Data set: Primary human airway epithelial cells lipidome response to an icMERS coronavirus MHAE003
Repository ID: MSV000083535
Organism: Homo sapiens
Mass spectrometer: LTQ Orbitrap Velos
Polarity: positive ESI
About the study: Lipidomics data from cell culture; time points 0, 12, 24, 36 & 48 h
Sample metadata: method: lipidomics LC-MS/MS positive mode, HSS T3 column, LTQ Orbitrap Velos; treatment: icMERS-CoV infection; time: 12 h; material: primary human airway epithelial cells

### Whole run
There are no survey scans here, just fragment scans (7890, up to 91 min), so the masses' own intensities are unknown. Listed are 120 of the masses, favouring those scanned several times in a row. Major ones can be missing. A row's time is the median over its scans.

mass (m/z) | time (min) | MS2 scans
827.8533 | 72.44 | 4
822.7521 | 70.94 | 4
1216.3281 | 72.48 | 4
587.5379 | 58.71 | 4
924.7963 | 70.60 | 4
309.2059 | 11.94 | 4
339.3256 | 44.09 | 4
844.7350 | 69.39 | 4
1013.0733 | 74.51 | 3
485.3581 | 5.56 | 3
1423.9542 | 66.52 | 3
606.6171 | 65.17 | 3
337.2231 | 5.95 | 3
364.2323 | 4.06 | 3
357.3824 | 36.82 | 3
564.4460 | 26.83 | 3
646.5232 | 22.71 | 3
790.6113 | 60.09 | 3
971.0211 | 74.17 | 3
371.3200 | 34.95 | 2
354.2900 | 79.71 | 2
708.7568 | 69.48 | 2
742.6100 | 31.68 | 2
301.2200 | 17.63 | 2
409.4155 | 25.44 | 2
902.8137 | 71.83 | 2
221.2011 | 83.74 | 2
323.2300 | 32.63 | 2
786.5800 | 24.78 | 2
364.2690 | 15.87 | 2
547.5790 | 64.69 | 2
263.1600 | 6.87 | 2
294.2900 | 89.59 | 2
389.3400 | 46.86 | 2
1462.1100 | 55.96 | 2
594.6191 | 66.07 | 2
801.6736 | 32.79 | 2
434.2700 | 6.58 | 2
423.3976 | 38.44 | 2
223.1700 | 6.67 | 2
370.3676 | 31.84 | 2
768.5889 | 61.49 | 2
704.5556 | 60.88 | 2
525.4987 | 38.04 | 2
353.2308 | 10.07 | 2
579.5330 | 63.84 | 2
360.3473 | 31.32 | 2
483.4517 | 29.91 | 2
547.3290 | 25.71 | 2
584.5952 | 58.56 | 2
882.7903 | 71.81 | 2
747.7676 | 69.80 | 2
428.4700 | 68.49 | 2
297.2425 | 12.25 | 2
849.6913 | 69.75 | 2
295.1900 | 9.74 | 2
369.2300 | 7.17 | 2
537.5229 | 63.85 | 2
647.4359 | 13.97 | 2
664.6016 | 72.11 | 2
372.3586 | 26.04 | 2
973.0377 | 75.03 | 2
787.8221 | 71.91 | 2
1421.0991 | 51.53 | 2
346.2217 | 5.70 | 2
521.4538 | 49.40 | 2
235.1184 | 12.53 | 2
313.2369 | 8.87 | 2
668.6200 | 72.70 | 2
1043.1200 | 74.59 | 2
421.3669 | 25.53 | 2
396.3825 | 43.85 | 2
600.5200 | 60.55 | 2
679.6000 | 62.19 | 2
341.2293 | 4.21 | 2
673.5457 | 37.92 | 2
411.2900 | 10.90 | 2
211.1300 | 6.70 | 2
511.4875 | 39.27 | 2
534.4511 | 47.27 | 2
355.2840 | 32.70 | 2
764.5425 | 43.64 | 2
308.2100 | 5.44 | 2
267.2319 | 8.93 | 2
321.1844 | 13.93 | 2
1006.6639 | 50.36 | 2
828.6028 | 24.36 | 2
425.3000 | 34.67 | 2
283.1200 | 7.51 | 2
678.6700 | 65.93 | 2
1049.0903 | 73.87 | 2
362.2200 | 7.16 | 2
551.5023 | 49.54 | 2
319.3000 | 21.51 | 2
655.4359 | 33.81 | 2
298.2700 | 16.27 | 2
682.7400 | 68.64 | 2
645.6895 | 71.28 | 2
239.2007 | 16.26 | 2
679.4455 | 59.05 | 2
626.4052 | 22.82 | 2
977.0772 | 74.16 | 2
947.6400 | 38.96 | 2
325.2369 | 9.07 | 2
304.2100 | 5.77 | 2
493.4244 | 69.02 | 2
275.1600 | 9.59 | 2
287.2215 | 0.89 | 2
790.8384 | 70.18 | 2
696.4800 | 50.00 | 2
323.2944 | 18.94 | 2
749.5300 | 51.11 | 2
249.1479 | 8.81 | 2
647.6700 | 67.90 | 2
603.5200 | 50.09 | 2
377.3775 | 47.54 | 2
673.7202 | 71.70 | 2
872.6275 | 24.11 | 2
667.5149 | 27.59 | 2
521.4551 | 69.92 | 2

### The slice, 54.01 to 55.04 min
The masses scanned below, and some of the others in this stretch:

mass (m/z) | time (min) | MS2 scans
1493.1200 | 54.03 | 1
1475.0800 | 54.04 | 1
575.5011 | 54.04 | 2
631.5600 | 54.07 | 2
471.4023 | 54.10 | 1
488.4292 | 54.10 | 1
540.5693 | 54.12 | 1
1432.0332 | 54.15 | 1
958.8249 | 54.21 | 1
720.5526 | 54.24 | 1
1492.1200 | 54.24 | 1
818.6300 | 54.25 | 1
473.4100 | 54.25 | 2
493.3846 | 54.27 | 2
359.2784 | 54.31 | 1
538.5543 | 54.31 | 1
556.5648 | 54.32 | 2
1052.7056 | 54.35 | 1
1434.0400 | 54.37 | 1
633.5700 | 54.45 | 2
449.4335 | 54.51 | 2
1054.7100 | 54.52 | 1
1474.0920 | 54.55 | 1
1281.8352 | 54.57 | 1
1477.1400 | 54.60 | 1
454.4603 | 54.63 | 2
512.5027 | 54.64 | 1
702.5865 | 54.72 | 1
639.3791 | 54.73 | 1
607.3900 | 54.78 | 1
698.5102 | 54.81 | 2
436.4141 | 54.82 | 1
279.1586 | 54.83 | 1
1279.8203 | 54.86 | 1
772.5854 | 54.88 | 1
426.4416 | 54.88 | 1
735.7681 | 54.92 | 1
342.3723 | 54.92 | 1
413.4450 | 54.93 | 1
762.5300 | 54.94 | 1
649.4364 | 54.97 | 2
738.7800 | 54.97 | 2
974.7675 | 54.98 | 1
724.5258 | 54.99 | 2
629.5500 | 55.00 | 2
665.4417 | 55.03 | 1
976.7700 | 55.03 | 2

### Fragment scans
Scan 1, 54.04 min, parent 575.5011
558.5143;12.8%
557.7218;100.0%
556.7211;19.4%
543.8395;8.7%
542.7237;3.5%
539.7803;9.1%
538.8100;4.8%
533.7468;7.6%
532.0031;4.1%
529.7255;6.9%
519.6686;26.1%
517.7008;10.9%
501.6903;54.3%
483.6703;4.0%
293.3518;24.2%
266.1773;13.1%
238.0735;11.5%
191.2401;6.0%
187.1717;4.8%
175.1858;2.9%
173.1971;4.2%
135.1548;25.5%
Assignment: Reads as inorganic or metal-containing ion. Estimated probability 0.65.

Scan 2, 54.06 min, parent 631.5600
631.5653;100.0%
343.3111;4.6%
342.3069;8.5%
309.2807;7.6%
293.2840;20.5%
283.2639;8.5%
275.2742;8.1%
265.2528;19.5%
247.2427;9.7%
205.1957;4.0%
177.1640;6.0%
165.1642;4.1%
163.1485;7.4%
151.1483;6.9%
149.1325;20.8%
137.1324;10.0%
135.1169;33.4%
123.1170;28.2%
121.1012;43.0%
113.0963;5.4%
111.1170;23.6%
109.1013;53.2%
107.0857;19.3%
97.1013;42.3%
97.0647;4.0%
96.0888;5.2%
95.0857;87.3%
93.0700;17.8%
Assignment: Ranked ion formulas (unconfirmed): C36H75N2O6+ 0.59. Assuming C36H75N2O6+: assigned product ions: 343.3111 C23H39N2+, 293.2840 C20H37O+, 283.2639 C18H35O2+, 275.2742 C20H35+, 265.2528 C18H33O+, 247.2427 C18H31+, 205.1957 C15H25+, 177.1640 C13H21+, 165.1642 C12H21+, 163.1485 C12H19+, 151.1483 C11H19+, 149.1325 C11H17+, 137.1324 C10H17+, 135.1169 C10H15+, 123.1170 C9H15+, 121.1012 C9H13+, 113.0963 C7H13O+, 111.1170 C8H15+, 109.1013 C8H13+, 107.0857 C8H11+, 97.1013 C7H13+, 97.0647 C6H9O+, 95.0857 C7H11+, 93.0700 C7H9+. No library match.

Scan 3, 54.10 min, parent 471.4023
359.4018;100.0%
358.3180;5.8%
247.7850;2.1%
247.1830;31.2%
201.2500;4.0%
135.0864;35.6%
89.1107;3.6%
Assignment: Ion formula probably C28H55O5+. A better scan would help confirm this. Much of the strong signal is not assigned to this ion.

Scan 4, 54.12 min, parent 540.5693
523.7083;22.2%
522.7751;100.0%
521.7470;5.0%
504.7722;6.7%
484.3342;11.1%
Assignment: Composition C35H74NO2+; not identified further. A better scan would help confirm this.

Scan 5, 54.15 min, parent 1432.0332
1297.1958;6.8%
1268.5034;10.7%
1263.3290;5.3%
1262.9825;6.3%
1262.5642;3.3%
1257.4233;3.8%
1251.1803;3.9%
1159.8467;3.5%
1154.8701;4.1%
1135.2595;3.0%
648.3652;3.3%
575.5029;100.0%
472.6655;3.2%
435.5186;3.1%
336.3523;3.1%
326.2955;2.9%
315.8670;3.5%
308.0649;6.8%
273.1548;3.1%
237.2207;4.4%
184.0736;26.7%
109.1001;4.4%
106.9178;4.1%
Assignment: Composition C78H149N2O16P2+; not identified further. Another ion of the same compound would help confirm this. Much of the strong signal is not assigned to this ion.

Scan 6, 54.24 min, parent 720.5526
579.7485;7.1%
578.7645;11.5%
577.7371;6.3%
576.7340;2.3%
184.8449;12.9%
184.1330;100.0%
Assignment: Ion formula probably C39H79NO8P+. Estimated probability 0.87.
Annotated peaks:
  184.1330: C10H18NO2+

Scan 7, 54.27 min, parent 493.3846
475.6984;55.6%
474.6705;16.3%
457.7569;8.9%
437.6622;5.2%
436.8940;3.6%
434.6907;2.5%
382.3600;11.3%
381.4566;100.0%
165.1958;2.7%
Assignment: Composition C28H54NaO5+; not identified further. A better scan would help confirm this. Much of the strong signal is not assigned to this ion.

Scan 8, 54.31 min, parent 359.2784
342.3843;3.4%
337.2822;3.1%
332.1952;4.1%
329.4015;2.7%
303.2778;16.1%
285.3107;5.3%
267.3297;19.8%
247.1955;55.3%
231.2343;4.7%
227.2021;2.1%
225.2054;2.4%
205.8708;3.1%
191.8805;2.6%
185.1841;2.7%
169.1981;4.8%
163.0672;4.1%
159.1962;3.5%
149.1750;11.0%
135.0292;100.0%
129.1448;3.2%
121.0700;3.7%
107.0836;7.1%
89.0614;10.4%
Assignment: Ion formula probably C20H39O5+.

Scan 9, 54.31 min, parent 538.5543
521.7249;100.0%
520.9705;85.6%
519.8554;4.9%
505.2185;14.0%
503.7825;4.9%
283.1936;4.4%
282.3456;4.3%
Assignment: Composition C35H72NO2+; not identified further. A better scan would help confirm this.

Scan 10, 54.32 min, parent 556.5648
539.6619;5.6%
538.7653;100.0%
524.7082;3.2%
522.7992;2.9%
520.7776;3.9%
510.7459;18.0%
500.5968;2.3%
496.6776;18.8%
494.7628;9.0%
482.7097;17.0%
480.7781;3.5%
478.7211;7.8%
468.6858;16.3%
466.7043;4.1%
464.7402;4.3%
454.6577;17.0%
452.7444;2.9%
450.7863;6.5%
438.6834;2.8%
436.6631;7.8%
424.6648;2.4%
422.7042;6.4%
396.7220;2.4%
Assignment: Ion formula probably C35H74NO3+. A better scan would help confirm this. Much of the strong signal is not assigned to this ion.

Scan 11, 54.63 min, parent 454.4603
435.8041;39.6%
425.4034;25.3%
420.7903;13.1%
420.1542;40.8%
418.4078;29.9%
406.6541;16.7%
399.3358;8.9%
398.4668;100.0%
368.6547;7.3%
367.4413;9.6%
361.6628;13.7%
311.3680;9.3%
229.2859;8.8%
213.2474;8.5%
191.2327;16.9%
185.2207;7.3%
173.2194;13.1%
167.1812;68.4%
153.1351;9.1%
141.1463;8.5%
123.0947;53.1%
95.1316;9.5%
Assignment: Composition C29H60NO2+; not identified further. A better scan would help confirm this. Much of the strong signal is not assigned to this ion.

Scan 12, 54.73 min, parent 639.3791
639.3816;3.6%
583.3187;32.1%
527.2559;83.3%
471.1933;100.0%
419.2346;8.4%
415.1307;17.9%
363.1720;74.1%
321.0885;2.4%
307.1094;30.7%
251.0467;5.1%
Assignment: Precursor loses C4H8 to 583.3187. Ranked ion formulas (unconfirmed): C38H56O6P+ 0.46. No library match.

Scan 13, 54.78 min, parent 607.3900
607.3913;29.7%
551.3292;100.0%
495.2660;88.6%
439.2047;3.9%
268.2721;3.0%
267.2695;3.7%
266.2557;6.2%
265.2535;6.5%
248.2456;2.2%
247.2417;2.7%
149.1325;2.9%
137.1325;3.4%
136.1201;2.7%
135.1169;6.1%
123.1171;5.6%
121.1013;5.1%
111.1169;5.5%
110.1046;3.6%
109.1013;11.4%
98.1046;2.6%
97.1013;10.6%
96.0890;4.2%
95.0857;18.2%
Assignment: Likely formula C38H55O4P ([M+H]+, ion C38H56O4P+). Estimated probability 0.81.
Annotated peaks:
  95.0857: C7H11+
  97.1013: C7H13+
  109.1013: C8H13+
  111.1169: C8H15+
  121.1013: C9H13+
  123.1171: C9H15+
  135.1169: C10H15+
  265.2535: C18H33O+
  495.2660: C30H40O4P+
  551.3292: C34H48O4P+ loss of C4H8
  607.3913: C38H56O4P+ (precursor)
Chance of each structure for C38H55O4P [M+H]+:
  CC(C)(C)c1ccc(OP(=O)(Oc2ccc(C(C)(C)C)cc2C(C)(C)C)Oc2ccc(C(C)(C)C)cc2C(C)(C)C)cc1 (in silico) (0.15)
  (2-tert-butylphenyl) bis(2,4-ditert-butylphenyl) phosphate, CC(C)(C)c1ccc(OP(=O)(Oc2ccccc2C(C)(C)C)Oc2ccc(C(C)(C)C)cc2C(C)(C)C)c(C(C)(C)C)c1 (0.06)
  not listed (0.79)

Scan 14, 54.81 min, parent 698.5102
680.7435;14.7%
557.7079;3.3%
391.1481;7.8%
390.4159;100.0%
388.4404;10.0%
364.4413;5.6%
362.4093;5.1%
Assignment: Ion formula probably C39H73NO7P+.

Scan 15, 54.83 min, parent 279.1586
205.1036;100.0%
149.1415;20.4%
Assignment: Ion formula probably C16H23O4+. A better scan would help confirm this. Much of the strong signal is not assigned to this ion.

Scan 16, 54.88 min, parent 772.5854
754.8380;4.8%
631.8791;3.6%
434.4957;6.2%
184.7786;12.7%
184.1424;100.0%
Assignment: Ion formula probably C43H83NO8P+. Much of the strong signal is not assigned to this ion.

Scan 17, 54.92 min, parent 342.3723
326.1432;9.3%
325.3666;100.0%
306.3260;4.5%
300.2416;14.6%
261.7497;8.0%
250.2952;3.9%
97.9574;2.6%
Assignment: Ion formula probably C22H48NO+. A better scan would help confirm this. Much of the strong signal is not assigned to this ion.

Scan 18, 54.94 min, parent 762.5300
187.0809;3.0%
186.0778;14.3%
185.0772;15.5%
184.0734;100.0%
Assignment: Likely formula C40H76NO10P ([M+H]+, ion C40H77NO10P+). Estimated probability 0.97.
Annotated peaks:
  184.0734: C5H15NO4P+

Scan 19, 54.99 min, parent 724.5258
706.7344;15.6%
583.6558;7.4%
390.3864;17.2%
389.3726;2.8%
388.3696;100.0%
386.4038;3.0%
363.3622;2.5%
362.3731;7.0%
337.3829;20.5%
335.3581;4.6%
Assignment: Probably PE 36:3, C41H76NO8P, as [M+H-H2O]+. Estimated probability 0.75.
Annotated peaks:
  337.3829: C24H49+

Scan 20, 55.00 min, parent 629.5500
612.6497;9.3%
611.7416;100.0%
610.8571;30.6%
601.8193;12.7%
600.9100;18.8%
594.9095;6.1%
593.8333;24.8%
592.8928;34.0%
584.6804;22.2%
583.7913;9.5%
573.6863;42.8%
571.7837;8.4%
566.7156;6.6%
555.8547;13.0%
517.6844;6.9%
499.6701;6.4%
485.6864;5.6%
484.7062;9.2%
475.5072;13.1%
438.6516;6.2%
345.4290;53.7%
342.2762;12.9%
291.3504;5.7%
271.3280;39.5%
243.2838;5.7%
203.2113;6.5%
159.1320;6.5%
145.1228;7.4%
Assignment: Reads as inorganic or metal-containing ion. Estimated probability 0.65.

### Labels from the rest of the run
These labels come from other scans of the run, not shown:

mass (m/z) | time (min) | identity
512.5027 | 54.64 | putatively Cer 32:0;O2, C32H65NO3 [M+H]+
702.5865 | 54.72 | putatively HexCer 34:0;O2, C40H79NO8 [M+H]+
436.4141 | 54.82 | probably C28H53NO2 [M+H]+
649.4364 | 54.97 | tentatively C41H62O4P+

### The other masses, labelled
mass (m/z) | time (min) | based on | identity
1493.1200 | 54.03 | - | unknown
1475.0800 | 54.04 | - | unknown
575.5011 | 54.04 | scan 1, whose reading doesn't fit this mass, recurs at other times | unknown (perhaps background, or a peak's tail)
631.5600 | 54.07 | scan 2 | unknown
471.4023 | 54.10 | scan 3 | tentatively C28H55O5+ (the spectrum may be mixed)
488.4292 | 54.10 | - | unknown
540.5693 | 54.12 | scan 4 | probably C35H74NO2+
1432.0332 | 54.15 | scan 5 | probably C78H149N2O16P2+ (the spectrum may be mixed)
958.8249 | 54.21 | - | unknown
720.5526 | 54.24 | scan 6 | tentatively C39H79NO8P+
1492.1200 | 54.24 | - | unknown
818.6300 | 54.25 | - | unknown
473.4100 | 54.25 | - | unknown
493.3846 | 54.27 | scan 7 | probably C28H54NaO5+ (the spectrum may be mixed)
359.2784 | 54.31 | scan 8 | tentatively C20H39O5+
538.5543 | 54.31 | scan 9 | probably C35H72NO2+
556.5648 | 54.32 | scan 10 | tentatively C35H74NO3+ (the spectrum may be mixed)
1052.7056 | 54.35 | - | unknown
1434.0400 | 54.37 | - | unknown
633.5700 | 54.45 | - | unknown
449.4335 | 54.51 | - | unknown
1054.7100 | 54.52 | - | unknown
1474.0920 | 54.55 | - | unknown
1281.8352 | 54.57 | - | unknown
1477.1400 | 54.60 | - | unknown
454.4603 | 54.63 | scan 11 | probably C29H60NO2+ (the spectrum may be mixed)
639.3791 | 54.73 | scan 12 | unknown
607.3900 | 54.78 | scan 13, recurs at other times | probably C38H55O4P [M+H]+ (perhaps background, or a peak's tail)
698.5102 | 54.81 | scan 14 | tentatively C39H73NO7P+
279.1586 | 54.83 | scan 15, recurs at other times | tentatively C16H23O4+ (the spectrum may be mixed) (perhaps background, or a peak's tail)
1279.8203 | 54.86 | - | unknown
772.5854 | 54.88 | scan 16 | tentatively C43H83NO8P+ (the spectrum may be mixed)
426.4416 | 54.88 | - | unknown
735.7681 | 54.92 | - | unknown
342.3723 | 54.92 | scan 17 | tentatively C22H48NO+ (the spectrum may be mixed)
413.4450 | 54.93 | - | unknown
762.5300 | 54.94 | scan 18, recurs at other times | probably C40H76NO10P [M+H]+ (perhaps background, or a peak's tail)
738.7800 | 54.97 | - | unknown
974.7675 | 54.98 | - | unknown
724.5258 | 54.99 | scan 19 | likely PE 36:3, C41H76NO8P [M+H-H2O]+
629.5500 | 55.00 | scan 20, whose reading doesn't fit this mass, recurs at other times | unknown (perhaps background, or a peak's tail)
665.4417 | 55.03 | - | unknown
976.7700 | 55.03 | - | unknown